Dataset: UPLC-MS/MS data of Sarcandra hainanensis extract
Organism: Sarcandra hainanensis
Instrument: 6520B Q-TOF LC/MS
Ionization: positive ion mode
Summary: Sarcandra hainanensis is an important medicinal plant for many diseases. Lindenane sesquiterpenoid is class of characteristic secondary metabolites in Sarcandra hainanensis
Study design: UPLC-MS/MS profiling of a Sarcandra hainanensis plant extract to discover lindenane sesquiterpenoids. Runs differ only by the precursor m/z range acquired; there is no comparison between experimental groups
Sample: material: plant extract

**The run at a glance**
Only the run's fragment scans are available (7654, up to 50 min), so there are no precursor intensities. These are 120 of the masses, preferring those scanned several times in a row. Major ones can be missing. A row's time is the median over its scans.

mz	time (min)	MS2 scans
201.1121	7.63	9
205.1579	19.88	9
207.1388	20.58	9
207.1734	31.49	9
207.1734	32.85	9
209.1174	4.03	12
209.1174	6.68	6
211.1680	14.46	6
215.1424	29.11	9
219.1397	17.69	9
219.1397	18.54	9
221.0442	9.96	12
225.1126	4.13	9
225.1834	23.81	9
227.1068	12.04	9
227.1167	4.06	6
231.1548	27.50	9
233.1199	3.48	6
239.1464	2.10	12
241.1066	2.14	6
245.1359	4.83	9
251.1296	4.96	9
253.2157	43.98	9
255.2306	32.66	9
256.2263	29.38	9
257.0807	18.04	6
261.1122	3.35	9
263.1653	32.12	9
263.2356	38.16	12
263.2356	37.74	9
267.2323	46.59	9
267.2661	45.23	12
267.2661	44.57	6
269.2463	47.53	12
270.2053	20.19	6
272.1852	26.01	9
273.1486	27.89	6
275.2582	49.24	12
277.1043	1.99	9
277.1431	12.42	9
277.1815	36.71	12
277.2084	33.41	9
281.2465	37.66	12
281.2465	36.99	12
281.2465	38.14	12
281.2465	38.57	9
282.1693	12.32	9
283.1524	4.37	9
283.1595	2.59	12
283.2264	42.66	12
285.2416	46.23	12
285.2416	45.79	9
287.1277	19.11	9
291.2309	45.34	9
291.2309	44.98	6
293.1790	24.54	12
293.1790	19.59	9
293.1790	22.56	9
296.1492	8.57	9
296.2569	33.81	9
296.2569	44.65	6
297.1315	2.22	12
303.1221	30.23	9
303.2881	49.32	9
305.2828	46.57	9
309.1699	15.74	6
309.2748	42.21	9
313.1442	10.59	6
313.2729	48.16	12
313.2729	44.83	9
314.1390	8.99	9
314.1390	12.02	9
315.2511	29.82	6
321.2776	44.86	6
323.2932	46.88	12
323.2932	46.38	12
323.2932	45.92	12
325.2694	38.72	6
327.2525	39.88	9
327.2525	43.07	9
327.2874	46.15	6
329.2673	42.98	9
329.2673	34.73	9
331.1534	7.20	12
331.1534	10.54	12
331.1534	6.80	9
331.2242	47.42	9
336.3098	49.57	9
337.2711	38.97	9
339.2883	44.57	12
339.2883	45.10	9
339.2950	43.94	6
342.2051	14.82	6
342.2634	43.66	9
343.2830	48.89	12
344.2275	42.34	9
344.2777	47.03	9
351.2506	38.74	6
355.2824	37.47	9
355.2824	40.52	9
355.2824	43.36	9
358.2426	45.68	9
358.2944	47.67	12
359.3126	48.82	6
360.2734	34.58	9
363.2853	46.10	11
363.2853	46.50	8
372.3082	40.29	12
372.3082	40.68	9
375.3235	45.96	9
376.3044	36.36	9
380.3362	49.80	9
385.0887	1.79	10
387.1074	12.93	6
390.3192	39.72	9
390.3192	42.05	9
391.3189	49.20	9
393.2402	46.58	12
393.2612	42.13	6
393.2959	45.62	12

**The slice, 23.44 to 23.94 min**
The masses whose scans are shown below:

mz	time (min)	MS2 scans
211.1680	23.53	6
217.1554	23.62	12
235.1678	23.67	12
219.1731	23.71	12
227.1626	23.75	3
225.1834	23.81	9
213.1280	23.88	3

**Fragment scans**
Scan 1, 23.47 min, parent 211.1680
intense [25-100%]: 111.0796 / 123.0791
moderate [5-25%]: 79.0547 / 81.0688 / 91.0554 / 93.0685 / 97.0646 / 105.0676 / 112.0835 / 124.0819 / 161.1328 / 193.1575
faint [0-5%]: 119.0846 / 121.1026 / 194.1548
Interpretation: Ion formula C13H23O2+; adduct and structure open. Estimated probability 1.00.
Fragment ions:
- 193.1575 C13H21O+ (loss of H2O)
- 161.1328 C12H17+
- 123.0791 C8H11O+ (loss of C5H12O)
- 111.0796 C7H11O+ (loss of C6H12O)
- 97.0646 C6H9O+ (loss of C7H14O)
- 93.0685 C7H9+ (loss of C6H14O2)
- 81.0688 C6H9+ (loss of C7H14O2)
- 79.0547 C6H7+ (loss of C7H16O2)

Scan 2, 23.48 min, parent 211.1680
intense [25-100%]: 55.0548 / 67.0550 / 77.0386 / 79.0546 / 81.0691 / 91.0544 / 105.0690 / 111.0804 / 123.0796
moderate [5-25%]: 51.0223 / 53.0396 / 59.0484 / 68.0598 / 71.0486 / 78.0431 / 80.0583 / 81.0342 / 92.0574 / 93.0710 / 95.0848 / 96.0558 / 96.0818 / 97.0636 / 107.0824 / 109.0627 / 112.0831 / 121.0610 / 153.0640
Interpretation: Likely formula C13H22O2 ([M+H]+, ion C13H23O2+). Estimated probability 0.87.
Fragment ions:
- 123.0796 C8H11O+ (loss of C5H12O)
- 111.0804 C7H11O+ (loss of C6H12O)
- 109.0627 C7H9O+ (loss of C6H14O)
- 105.0690 C8H9+
- 97.0636 C6H9O+ (loss of C7H14O)
- 95.0848 C7H11+ (loss of C6H12O2)
- 93.0710 C7H9+ (loss of C6H14O2)
- 91.0544 C7H7+
- 81.0691 C6H9+ (loss of C7H14O2)
- 81.0342 C5H5O+ (loss of C8H18O)
- 79.0546 C6H7+ (loss of C7H16O2)
- 77.0386 C6H5+
- 71.0486 C4H7O+ (loss of C9H16O)
- 67.0550 C5H7+ (loss of C8H16O2)
- 59.0484 C3H7O+ (loss of C10H16O)
- 55.0548 C4H7+ (loss of C9H16O2)
- 53.0396 C4H5+ (loss of C9H18O2)
- 51.0223 C4H3+ (loss of C9H20O2)

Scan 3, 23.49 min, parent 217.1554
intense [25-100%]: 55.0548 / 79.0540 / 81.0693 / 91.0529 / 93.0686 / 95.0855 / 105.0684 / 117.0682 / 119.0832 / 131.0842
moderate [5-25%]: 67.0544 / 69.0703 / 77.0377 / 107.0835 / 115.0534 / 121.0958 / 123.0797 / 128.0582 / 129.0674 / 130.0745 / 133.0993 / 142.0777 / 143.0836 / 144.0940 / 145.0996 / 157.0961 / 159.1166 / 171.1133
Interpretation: Ion formula C15H21O+; adduct and structure open. Estimated probability 1.00.
Fragment ions:
- 159.1166 C12H15+ (loss of C3H6O)
- 143.0836 C11H11+ (loss of C4H10O)
- 123.0797 C8H11O+ (loss of C7H10)
- 117.0682 C9H9+ (loss of C6H12O)
- 115.0534 C9H7+ (loss of C6H14O)
- 107.0835 C8H11+ (loss of C7H10O)
- 105.0684 C8H9+ (loss of C7H12O)
- 95.0855 C7H11+ (loss of C8H10O)
- 93.0686 C7H9+ (loss of C8H12O)
- 91.0529 C7H7+ (loss of C8H14O)
- 81.0693 C6H9+ (loss of C9H12O)
- 79.0540 C6H7+ (loss of C9H14O)
- 77.0377 C6H5+ (loss of C9H16O)
- 69.0703 C5H9+ (loss of C10H12O)
- 67.0544 C5H7+ (loss of C10H14O)
- 55.0548 C4H7+ (loss of C11H14O)

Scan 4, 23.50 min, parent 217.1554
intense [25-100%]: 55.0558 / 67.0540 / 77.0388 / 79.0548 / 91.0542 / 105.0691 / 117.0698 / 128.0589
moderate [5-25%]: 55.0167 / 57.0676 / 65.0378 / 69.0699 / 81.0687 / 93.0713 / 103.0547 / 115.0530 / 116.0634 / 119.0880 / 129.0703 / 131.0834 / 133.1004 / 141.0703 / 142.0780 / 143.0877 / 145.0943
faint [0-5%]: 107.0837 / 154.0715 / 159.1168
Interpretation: Ion formula C15H21O+; adduct and structure open. Estimated probability 1.00.
Fragment ions:
- 159.1168 C12H15+ (loss of C3H6O)
- 117.0698 C9H9+ (loss of C6H12O)
- 115.0530 C9H7+ (loss of C6H14O)
- 107.0837 C8H11+ (loss of C7H10O)
- 105.0691 C8H9+ (loss of C7H12O)
- 103.0547 C8H7+ (loss of C7H14O)
- 91.0542 C7H7+ (loss of C8H14O)
- 81.0687 C6H9+ (loss of C9H12O)
- 79.0548 C6H7+ (loss of C9H14O)
- 77.0388 C6H5+ (loss of C9H16O)
- 69.0699 C5H9+ (loss of C10H12O)
- 67.0540 C5H7+ (loss of C10H14O)
- 65.0378 C5H5+ (loss of C10H16O)
- 55.0167 C3H3O+ (loss of C12H18)

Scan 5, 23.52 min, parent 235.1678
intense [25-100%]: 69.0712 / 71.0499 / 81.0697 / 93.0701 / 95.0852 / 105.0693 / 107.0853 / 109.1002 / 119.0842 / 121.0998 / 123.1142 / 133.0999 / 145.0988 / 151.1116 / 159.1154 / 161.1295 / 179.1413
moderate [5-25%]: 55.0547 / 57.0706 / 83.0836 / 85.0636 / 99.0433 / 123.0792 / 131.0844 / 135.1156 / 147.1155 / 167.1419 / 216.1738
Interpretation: Likely formula C15H22O2 ([M+H]+, ion C15H23O2+). Estimated probability 0.82.
Fragment ions:
- 179.1413 C12H19O+ (loss of C3H4O)
- 167.1419 C11H19O+ (loss of C4H4O)
- 159.1154 C12H15+ (loss of C3H8O2)
- 151.1116 C10H15O+ (loss of C5H8O)
- 147.1155 C11H15+ (loss of C4H8O2)
- 135.1156 C10H15+ (loss of C5H8O2)
- 123.0792 C8H11O+ (loss of C7H12O)
- 119.0842 C9H11+ (loss of C6H12O2)
- 109.1002 C8H13+ (loss of C7H10O2)
- 107.0853 C8H11+ (loss of C7H12O2)
- 105.0693 C8H9+ (loss of C7H14O2)
- 99.0433 C5H7O2+ (loss of C10H16)
- 95.0852 C7H11+ (loss of C8H12O2)
- 93.0701 C7H9+ (loss of C8H14O2)
- 85.0636 C5H9O+ (loss of C10H14O)
- 83.0836 C6H11+ (loss of C9H12O2)
- 81.0697 C6H9+ (loss of C9H14O2)
- 71.0499 C4H7O+ (loss of C11H16O)
- 57.0706 C4H9+ (loss of C11H14O2)
- 55.0547 C4H7+ (loss of C11H16O2)

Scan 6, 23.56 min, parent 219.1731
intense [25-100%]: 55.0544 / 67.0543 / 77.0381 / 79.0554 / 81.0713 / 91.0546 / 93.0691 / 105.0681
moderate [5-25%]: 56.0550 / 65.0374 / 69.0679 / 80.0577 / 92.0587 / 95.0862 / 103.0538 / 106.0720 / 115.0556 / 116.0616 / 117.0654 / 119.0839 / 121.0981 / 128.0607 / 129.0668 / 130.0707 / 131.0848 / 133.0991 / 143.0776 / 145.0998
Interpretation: Ion formula C15H23O+; adduct and structure open. Estimated probability 1.00. Class: Prenol lipids.
Fragment ions:
- 119.0839 C9H11+ (loss of C6H12O)
- 105.0681 C8H9+ (loss of C7H14O)
- 103.0538 C8H7+ (loss of C7H16O)
- 95.0862 C7H11+ (loss of C8H12O)
- 93.0691 C7H9+ (loss of C8H14O)
- 91.0546 C7H7+ (loss of C8H16O)
- 77.0381 C6H5+ (loss of C9H18O)
- 67.0543 C5H7+ (loss of C10H16O)
- 65.0374 C5H5+ (loss of C10H18O)
- 55.0544 C4H7+ (loss of C11H16O)

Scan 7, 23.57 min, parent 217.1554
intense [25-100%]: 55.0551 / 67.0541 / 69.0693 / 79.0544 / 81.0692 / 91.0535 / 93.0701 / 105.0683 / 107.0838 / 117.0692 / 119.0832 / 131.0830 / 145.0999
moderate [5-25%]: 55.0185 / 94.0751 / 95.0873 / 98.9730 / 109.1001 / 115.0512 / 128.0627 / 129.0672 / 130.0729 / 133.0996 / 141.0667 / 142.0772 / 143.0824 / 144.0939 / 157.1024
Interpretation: Ion formula C15H21O+; adduct and structure open. Estimated probability 1.00.
Fragment ions:
- 117.0692 C9H9+ (loss of C6H12O)
- 109.1001 C8H13+ (loss of C7H8O)
- 107.0838 C8H11+ (loss of C7H10O)
- 105.0683 C8H9+ (loss of C7H12O)
- 93.0701 C7H9+ (loss of C8H12O)
- 91.0535 C7H7+ (loss of C8H14O)
- 81.0692 C6H9+ (loss of C9H12O)
- 79.0544 C6H7+ (loss of C9H14O)
- 69.0693 C5H9+ (loss of C10H12O)
- 67.0541 C5H7+ (loss of C10H14O)
- 55.0551 C4H7+ (loss of C11H14O)
- 55.0185 C3H3O+ (loss of C12H18)

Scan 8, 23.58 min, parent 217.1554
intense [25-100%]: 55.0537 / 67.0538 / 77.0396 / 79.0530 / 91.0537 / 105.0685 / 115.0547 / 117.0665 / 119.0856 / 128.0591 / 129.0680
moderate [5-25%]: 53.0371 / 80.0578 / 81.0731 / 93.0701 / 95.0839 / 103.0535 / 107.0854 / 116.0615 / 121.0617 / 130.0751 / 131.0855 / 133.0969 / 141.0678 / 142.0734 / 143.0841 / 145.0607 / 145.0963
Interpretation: Ion formula C15H21O+; adduct and structure open. Estimated probability 1.00.
Fragment ions:
- 143.0841 C11H11+ (loss of C4H10O)
- 119.0856 C9H11+ (loss of C6H10O)
- 115.0547 C9H7+ (loss of C6H14O)
- 107.0854 C8H11+ (loss of C7H10O)
- 105.0685 C8H9+ (loss of C7H12O)
- 103.0535 C8H7+ (loss of C7H14O)
- 95.0839 C7H11+ (loss of C8H10O)
- 93.0701 C7H9+ (loss of C8H12O)
- 91.0537 C7H7+ (loss of C8H14O)
- 79.0530 C6H7+ (loss of C9H14O)
- 77.0396 C6H5+ (loss of C9H16O)
- 67.0538 C5H7+ (loss of C10H14O)
- 55.0537 C4H7+ (loss of C11H14O)
- 53.0371 C4H5+ (loss of C11H16O)

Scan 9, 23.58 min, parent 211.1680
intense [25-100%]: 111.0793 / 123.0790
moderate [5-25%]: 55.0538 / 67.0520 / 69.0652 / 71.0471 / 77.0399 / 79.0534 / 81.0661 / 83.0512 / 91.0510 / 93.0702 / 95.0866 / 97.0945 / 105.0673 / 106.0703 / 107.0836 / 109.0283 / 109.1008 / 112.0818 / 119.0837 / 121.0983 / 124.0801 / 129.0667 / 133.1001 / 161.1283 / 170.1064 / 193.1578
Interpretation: Ion formula C13H23O2+; adduct and structure open. Estimated probability 0.95.
Fragment ions:
- 193.1578 C13H21O+ (loss of H2O)
- 123.0790 C8H11O+ (loss of C5H12O)
- 111.0793 C7H11O+ (loss of C6H12O)
- 109.1008 C8H13+ (loss of C5H10O2)
- 107.0836 C8H11+ (loss of C5H12O2)
- 95.0866 C7H11+ (loss of C6H12O2)
- 93.0702 C7H9+ (loss of C6H14O2)
- 79.0534 C6H7+ (loss of C7H16O2)
- 55.0538 C4H7+ (loss of C9H16O2)
Chance of each structure for C13H22O2 [M+H]+:
- CC1CCC2C(C)(C)CC3OC3C2(C)O1, p=7%
- 1-(4-methoxy-2,2,6,6-tetramethylcyclohex-3-en-1-yl)ethanone, COC1=CC(C)(C)C(C(C)=O)C(C)(C)C1, p=4%
- 3-(3-hydroxybutyl)-2,4,4-trimethylcyclohex-2-en-1-one, CC1=C(CCC(C)O)C(C)(C)CCC1=O, p=3%
- something else, p=86%

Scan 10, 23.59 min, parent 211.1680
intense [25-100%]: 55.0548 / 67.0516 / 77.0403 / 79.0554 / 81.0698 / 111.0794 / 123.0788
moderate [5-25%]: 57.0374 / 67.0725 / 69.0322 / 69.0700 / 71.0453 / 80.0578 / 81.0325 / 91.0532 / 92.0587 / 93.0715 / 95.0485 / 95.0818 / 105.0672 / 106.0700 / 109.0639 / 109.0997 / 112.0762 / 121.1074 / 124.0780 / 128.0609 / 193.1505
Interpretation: Ion formula C13H23O2+; adduct and structure open. Estimated probability 0.96.
Fragment ions:
- 123.0788 C8H11O+ (loss of C5H12O)
- 111.0794 C7H11O+ (loss of C6H12O)
- 109.0997 C8H13+ (loss of C5H10O2)
- 109.0639 C7H9O+ (loss of C6H14O)
- 95.0485 C6H7O+ (loss of C7H16O)
- 91.0532 C7H7+
- 81.0698 C6H9+ (loss of C7H14O2)
- 81.0325 C5H5O+ (loss of C8H18O)
- 79.0554 C6H7+ (loss of C7H16O2)
- 69.0700 C5H9+ (loss of C8H14O2)
- 69.0322 C4H5O+ (loss of C9H18O)
- 55.0548 C4H7+ (loss of C9H16O2)

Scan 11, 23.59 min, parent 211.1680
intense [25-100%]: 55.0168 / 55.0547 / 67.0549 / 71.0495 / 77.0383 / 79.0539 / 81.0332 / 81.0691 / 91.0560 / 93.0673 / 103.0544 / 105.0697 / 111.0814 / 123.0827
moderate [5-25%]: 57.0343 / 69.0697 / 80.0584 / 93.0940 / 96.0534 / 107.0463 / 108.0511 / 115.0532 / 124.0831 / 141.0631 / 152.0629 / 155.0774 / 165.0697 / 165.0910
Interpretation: Ion formula C13H23O2+; adduct and structure open. Estimated probability 0.92.
Fragment ions:
- 111.0814 C7H11O+ (loss of C6H12O)
- 105.0697 C8H9+
- 103.0544 C8H7+
- 81.0691 C6H9+ (loss of C7H14O2)
- 81.0332 C5H5O+ (loss of C8H18O)
- 79.0539 C6H7+ (loss of C7H16O2)
- 77.0383 C6H5+
- 71.0495 C4H7O+ (loss of C9H16O)
- 69.0697 C5H9+ (loss of C8H14O2)
- 67.0549 C5H7+ (loss of C8H16O2)
- 57.0343 C3H5O+ (loss of C10H18O)
- 55.0547 C4H7+ (loss of C9H16O2)
- 55.0168 C3H3O+ (loss of C10H20O)

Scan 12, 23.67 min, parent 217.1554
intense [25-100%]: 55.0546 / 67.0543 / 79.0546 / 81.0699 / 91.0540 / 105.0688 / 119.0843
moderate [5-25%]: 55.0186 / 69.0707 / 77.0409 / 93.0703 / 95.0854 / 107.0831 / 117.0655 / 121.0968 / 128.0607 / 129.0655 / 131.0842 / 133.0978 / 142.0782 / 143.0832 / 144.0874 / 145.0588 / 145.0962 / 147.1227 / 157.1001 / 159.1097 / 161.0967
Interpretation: Ion formula C15H21O+; adduct and structure open. Estimated probability 1.00.
Fragment ions:
- 161.0967 C11H13O+ (loss of C4H8)
- 157.1001 C12H13+ (loss of C3H8O)
- 119.0843 C9H11+ (loss of C6H10O)
- 105.0688 C8H9+ (loss of C7H12O)
- 95.0854 C7H11+ (loss of C8H10O)
- 93.0703 C7H9+ (loss of C8H12O)
- 91.0540 C7H7+ (loss of C8H14O)
- 81.0699 C6H9+ (loss of C9H12O)
- 79.0546 C6H7+ (loss of C9H14O)
- 69.0707 C5H9+ (loss of C10H12O)
- 67.0543 C5H7+ (loss of C10H14O)
- 55.0546 C4H7+ (loss of C11H14O)
- 55.0186 C3H3O+ (loss of C12H18)

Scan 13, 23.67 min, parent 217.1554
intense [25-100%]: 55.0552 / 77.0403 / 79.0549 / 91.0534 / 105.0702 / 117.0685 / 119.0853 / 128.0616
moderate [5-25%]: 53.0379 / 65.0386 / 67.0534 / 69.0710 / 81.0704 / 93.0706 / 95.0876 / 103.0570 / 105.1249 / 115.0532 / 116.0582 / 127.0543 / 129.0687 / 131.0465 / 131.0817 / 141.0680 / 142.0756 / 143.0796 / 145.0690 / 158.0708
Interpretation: Ion formula C15H21O+; adduct and structure open. Estimated probability 1.00.
Fragment ions:
- 119.0853 C9H11+ (loss of C6H10O)
- 117.0685 C9H9+ (loss of C6H12O)
- 115.0532 C9H7+ (loss of C6H14O)
- 105.0702 C8H9+ (loss of C7H12O)
- 93.0706 C7H9+ (loss of C8H12O)
- 91.0534 C7H7+ (loss of C8H14O)
- 81.0704 C6H9+ (loss of C9H12O)
- 79.0549 C6H7+ (loss of C9H14O)
- 69.0710 C5H9+ (loss of C10H12O)
- 67.0534 C5H7+ (loss of C10H14O)
- 65.0386 C5H5+ (loss of C10H16O)
- 55.0552 C4H7+ (loss of C11H14O)
- 53.0379 C4H5+ (loss of C11H16O)

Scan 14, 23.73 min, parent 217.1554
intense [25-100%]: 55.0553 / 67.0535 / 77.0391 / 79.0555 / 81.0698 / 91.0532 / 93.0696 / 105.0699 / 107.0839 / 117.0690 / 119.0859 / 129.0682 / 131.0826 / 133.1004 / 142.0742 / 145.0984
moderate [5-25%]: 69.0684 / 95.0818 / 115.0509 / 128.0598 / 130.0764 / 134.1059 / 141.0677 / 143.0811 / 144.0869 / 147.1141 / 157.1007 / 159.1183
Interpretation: Ion formula C15H21O+; adduct and structure open. Estimated probability 1.00.
Fragment ions:
- 157.1007 C12H13+ (loss of C3H8O)
- 119.0859 C9H11+ (loss of C6H10O)
- 117.0690 C9H9+ (loss of C6H12O)
- 107.0839 C8H11+ (loss of C7H10O)
- 105.0699 C8H9+ (loss of C7H12O)
- 93.0696 C7H9+ (loss of C8H12O)
- 91.0532 C7H7+ (loss of C8H14O)
- 81.0698 C6H9+ (loss of C9H12O)
- 77.0391 C6H5+ (loss of C9H16O)
- 69.0684 C5H9+ (loss of C10H12O)
- 67.0535 C5H7+ (loss of C10H14O)
- 55.0553 C4H7+ (loss of C11H14O)

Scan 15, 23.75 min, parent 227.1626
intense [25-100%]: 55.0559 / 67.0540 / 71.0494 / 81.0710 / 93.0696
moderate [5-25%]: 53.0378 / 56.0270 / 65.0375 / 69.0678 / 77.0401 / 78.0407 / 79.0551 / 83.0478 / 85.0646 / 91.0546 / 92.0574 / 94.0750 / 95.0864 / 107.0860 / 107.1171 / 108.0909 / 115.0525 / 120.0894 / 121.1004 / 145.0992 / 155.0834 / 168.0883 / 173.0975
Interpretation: Likely formula C13H22O3 ([M+H]+, ion C13H23O3+). Estimated probability 0.72.
Fragment ions:
- 115.0525 C9H7+
- 107.0860 C8H11+ (loss of C5H12O3)
- 95.0864 C7H11+ (loss of C6H12O3)
- 93.0696 C7H9+ (loss of C6H14O3)
- 91.0546 C7H7+
- 85.0646 C5H9O+ (loss of C8H14O2)
- 83.0478 C5H7O+ (loss of C8H16O2)
- 81.0710 C6H9+ (loss of C7H14O3)
- 79.0551 C6H7+ (loss of C7H16O3)
- 71.0494 C4H7O+ (loss of C9H16O2)
- 67.0540 C5H7+ (loss of C8H16O3)
- 65.0375 C5H5+ (loss of C8H18O3)
- 53.0378 C4H5+ (loss of C9H18O3)

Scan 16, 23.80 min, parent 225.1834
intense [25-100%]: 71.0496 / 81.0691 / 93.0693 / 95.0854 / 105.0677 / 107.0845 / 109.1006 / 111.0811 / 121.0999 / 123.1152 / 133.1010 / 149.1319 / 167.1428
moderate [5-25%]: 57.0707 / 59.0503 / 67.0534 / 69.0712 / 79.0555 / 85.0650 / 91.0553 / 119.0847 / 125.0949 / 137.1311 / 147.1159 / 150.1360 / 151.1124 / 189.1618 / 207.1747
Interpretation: Ion formula C14H25O2+; adduct and structure open. Estimated probability 1.00.
Fragment ions:
- 207.1747 C14H23O+ (loss of H2O)
- 189.1618 C14H21+ (loss of 2 H2O)
- 167.1428 C11H19O+ (loss of C3H6O)
- 151.1124 C10H15O+ (loss of C4H10O)
- 149.1319 C11H17+ (loss of C3H8O2)
- 147.1159 C11H15+
- 137.1311 C10H17+ (loss of C4H8O2)
- 125.0949 C8H13O+ (loss of C6H12O)
- 123.1152 C9H15+ (loss of C5H10O2)
- 119.0847 C9H11+
- 111.0811 C7H11O+ (loss of C7H14O)
- 109.1006 C8H13+ (loss of C6H12O2)
- 107.0845 C8H11+ (loss of C6H14O2)
- 95.0854 C7H11+ (loss of C7H14O2)
- 93.0693 C7H9+ (loss of C7H16O2)
- 91.0553 C7H7+
- 85.0650 C5H9O+ (loss of C9H16O)
- 81.0691 C6H9+ (loss of C8H16O2)
- 71.0496 C4H7O+ (loss of C10H18O)
- 67.0534 C5H7+ (loss of C9H18O2)
- 59.0503 C3H7O+ (loss of C11H18O)
- 57.0707 C4H9+ (loss of C10H16O2)

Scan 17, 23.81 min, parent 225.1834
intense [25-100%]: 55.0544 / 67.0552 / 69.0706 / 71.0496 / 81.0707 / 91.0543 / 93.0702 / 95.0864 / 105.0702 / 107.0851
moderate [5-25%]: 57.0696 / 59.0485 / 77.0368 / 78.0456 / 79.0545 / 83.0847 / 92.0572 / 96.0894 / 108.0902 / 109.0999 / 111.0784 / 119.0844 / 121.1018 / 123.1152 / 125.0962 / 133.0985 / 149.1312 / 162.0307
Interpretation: Tentative composition C14H25O2+. Estimated probability 0.66.
Fragment ions:
- 149.1312 C11H17+ (loss of C3H8O2)
- 125.0962 C8H13O+ (loss of C6H12O)
- 123.1152 C9H15+ (loss of C5H10O2)
- 119.0844 C9H11+
- 111.0784 C7H11O+ (loss of C7H14O)
- 109.0999 C8H13+ (loss of C6H12O2)
- 107.0851 C8H11+ (loss of C6H14O2)
- 105.0702 C8H9+
- 95.0864 C7H11+ (loss of C7H14O2)
- 93.0702 C7H9+ (loss of C7H16O2)
- 91.0543 C7H7+
- 83.0847 C6H11+ (loss of C8H14O2)
- 81.0707 C6H9+ (loss of C8H16O2)
- 79.0545 C6H7+ (loss of C8H18O2)
- 77.0368 C6H5+
- 71.0496 C4H7O+ (loss of C10H18O)
- 69.0706 C5H9+ (loss of C9H16O2)
- 67.0552 C5H7+ (loss of C9H18O2)
- 59.0485 C3H7O+ (loss of C11H18O)
- 57.0696 C4H9+ (loss of C10H16O2)
- 55.0544 C4H7+ (loss of C10H18O2)

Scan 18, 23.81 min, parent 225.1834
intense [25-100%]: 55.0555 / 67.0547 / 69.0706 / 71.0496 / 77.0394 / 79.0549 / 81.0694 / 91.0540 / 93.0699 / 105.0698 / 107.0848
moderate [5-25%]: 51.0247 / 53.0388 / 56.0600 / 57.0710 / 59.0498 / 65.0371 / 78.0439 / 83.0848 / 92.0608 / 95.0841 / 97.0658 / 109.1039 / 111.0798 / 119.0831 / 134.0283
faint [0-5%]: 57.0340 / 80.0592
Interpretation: Tentative composition C14H25O2+. Estimated probability 0.66.
Fragment ions:
- 111.0798 C7H11O+ (loss of C7H14O)
- 107.0848 C8H11+ (loss of C6H14O2)
- 105.0698 C8H9+
- 97.0658 C6H9O+ (loss of C8H16O)
- 95.0841 C7H11+ (loss of C7H14O2)
- 93.0699 C7H9+ (loss of C7H16O2)
- 91.0540 C7H7+
- 83.0848 C6H11+ (loss of C8H14O2)
- 81.0694 C6H9+ (loss of C8H16O2)
- 79.0549 C6H7+ (loss of C8H18O2)
- 77.0394 C6H5+
- 71.0496 C4H7O+ (loss of C10H18O)
- 69.0706 C5H9+ (loss of C9H16O2)
- 67.0547 C5H7+ (loss of C9H18O2)
- 65.0371 C5H5+ (loss of C9H20O2)
- 59.0498 C3H7O+ (loss of C11H18O)
- 57.0710 C4H9+ (loss of C10H16O2)
- 57.0340 C3H5O+ (loss of C11H20O)
- 53.0388 C4H5+ (loss of C10H20O2)

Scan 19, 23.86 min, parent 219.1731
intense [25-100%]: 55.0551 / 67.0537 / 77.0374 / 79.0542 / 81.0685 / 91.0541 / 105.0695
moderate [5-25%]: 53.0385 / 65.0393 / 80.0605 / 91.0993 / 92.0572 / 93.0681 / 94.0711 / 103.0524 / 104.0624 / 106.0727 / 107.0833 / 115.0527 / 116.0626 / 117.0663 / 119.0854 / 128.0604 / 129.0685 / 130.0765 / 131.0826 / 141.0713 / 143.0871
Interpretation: Ion formula C15H23O+; adduct and structure open. Estimated probability 0.99.
Fragment ions:
- 119.0854 C9H11+ (loss of C6H12O)
- 115.0527 C9H7+
- 105.0695 C8H9+ (loss of C7H14O)
- 103.0524 C8H7+ (loss of C7H16O)
- 93.0681 C7H9+ (loss of C8H14O)
- 91.0541 C7H7+ (loss of C8H16O)
- 81.0685 C6H9+ (loss of C9H14O)
- 79.0542 C6H7+ (loss of C9H16O)
- 77.0374 C6H5+ (loss of C9H18O)
- 67.0537 C5H7+ (loss of C10H16O)
- 65.0393 C5H5+ (loss of C10H18O)
- 55.0551 C4H7+ (loss of C11H16O)
- 53.0385 C4H5+ (loss of C11H18O)

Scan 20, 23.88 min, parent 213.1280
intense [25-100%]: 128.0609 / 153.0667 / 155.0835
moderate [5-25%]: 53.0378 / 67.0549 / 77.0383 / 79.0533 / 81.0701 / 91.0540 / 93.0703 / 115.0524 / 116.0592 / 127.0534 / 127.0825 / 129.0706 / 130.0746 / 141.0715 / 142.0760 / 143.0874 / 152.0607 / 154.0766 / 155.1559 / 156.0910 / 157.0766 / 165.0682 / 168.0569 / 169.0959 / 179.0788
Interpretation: Tentative composition C15H17O+. Estimated probability 0.54.
Fragment ions:
- 165.0682 C13H9+
- 155.0835 C12H11+ (loss of C3H6O)
- 127.0534 C10H7+ (loss of C5H10O)
- 115.0524 C9H7+ (loss of C6H10O)
- 93.0703 C7H9+ (loss of C8H8O)
- 91.0540 C7H7+ (loss of C8H10O)
- 81.0701 C6H9+ (loss of C9H8O)
- 79.0533 C6H7+ (loss of C9H10O)
- 77.0383 C6H5+ (loss of C9H12O)
- 67.0549 C5H7+ (loss of C10H10O)
- 53.0378 C4H5+ (loss of C11H12O)

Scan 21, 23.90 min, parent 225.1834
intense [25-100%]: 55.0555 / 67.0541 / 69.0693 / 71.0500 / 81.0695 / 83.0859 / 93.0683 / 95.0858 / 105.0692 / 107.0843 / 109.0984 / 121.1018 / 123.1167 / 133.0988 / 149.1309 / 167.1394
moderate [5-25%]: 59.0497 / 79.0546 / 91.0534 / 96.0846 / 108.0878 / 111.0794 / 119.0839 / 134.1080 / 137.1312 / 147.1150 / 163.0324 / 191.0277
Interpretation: Ion formula C14H25O2+; adduct and structure open. Estimated probability 1.00.
Fragment ions:
- 149.1309 C11H17+ (loss of C3H8O2)
- 147.1150 C11H15+
- 137.1312 C10H17+ (loss of C4H8O2)
- 123.1167 C9H15+ (loss of C5H10O2)
- 119.0839 C9H11+
- 111.0794 C7H11O+ (loss of C7H14O)
- 107.0843 C8H11+ (loss of C6H14O2)
- 105.0692 C8H9+
- 95.0858 C7H11+ (loss of C7H14O2)
- 93.0683 C7H9+ (loss of C7H16O2)
- 91.0534 C7H7+
- 83.0859 C6H11+ (loss of C8H14O2)
- 81.0695 C6H9+ (loss of C8H16O2)
- 79.0546 C6H7+ (loss of C8H18O2)
- 71.0500 C4H7O+ (loss of C10H18O)
- 69.0693 C5H9+ (loss of C9H16O2)
- 67.0541 C5H7+ (loss of C9H18O2)
- 59.0497 C3H7O+ (loss of C11H18O)
- 55.0555 C4H7+ (loss of C10H18O2)

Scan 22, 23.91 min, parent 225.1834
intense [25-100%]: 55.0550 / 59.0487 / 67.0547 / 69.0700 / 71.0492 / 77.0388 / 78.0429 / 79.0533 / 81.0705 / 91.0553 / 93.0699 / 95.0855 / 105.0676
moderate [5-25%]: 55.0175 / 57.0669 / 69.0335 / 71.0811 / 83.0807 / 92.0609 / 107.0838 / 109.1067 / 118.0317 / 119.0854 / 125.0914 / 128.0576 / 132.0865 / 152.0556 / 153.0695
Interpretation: Tentative composition C14H25O2+. Estimated probability 0.66.
Fragment ions:
- 119.0854 C9H11+
- 107.0838 C8H11+ (loss of C6H14O2)
- 95.0855 C7H11+ (loss of C7H14O2)
- 93.0699 C7H9+ (loss of C7H16O2)
- 91.0553 C7H7+
- 81.0705 C6H9+ (loss of C8H16O2)
- 79.0533 C6H7+ (loss of C8H18O2)
- 77.0388 C6H5+
- 71.0492 C4H7O+ (loss of C10H18O)
- 69.0700 C5H9+ (loss of C9H16O2)
- 69.0335 C4H5O+ (loss of C10H20O)
- 67.0547 C5H7+ (loss of C9H18O2)
- 59.0487 C3H7O+ (loss of C11H18O)
- 55.0550 C4H7+ (loss of C10H18O2)
- 55.0175 C3H3O+ (loss of C11H22O)

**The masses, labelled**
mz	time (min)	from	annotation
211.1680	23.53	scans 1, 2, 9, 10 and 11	probably C13H22O2 [M+H]+
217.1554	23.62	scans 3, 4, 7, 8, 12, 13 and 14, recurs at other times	C15H21O+ (perhaps background, or a peak's tail)
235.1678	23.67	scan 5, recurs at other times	probably C15H22O2 [M+H]+ (perhaps background, or a peak's tail)
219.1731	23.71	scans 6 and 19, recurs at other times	C15H23O+ (perhaps background, or a peak's tail)
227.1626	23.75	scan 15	probably C13H22O3 [M+H]+
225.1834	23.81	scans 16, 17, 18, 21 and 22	C14H25O2+
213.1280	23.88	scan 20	tentatively C15H17O+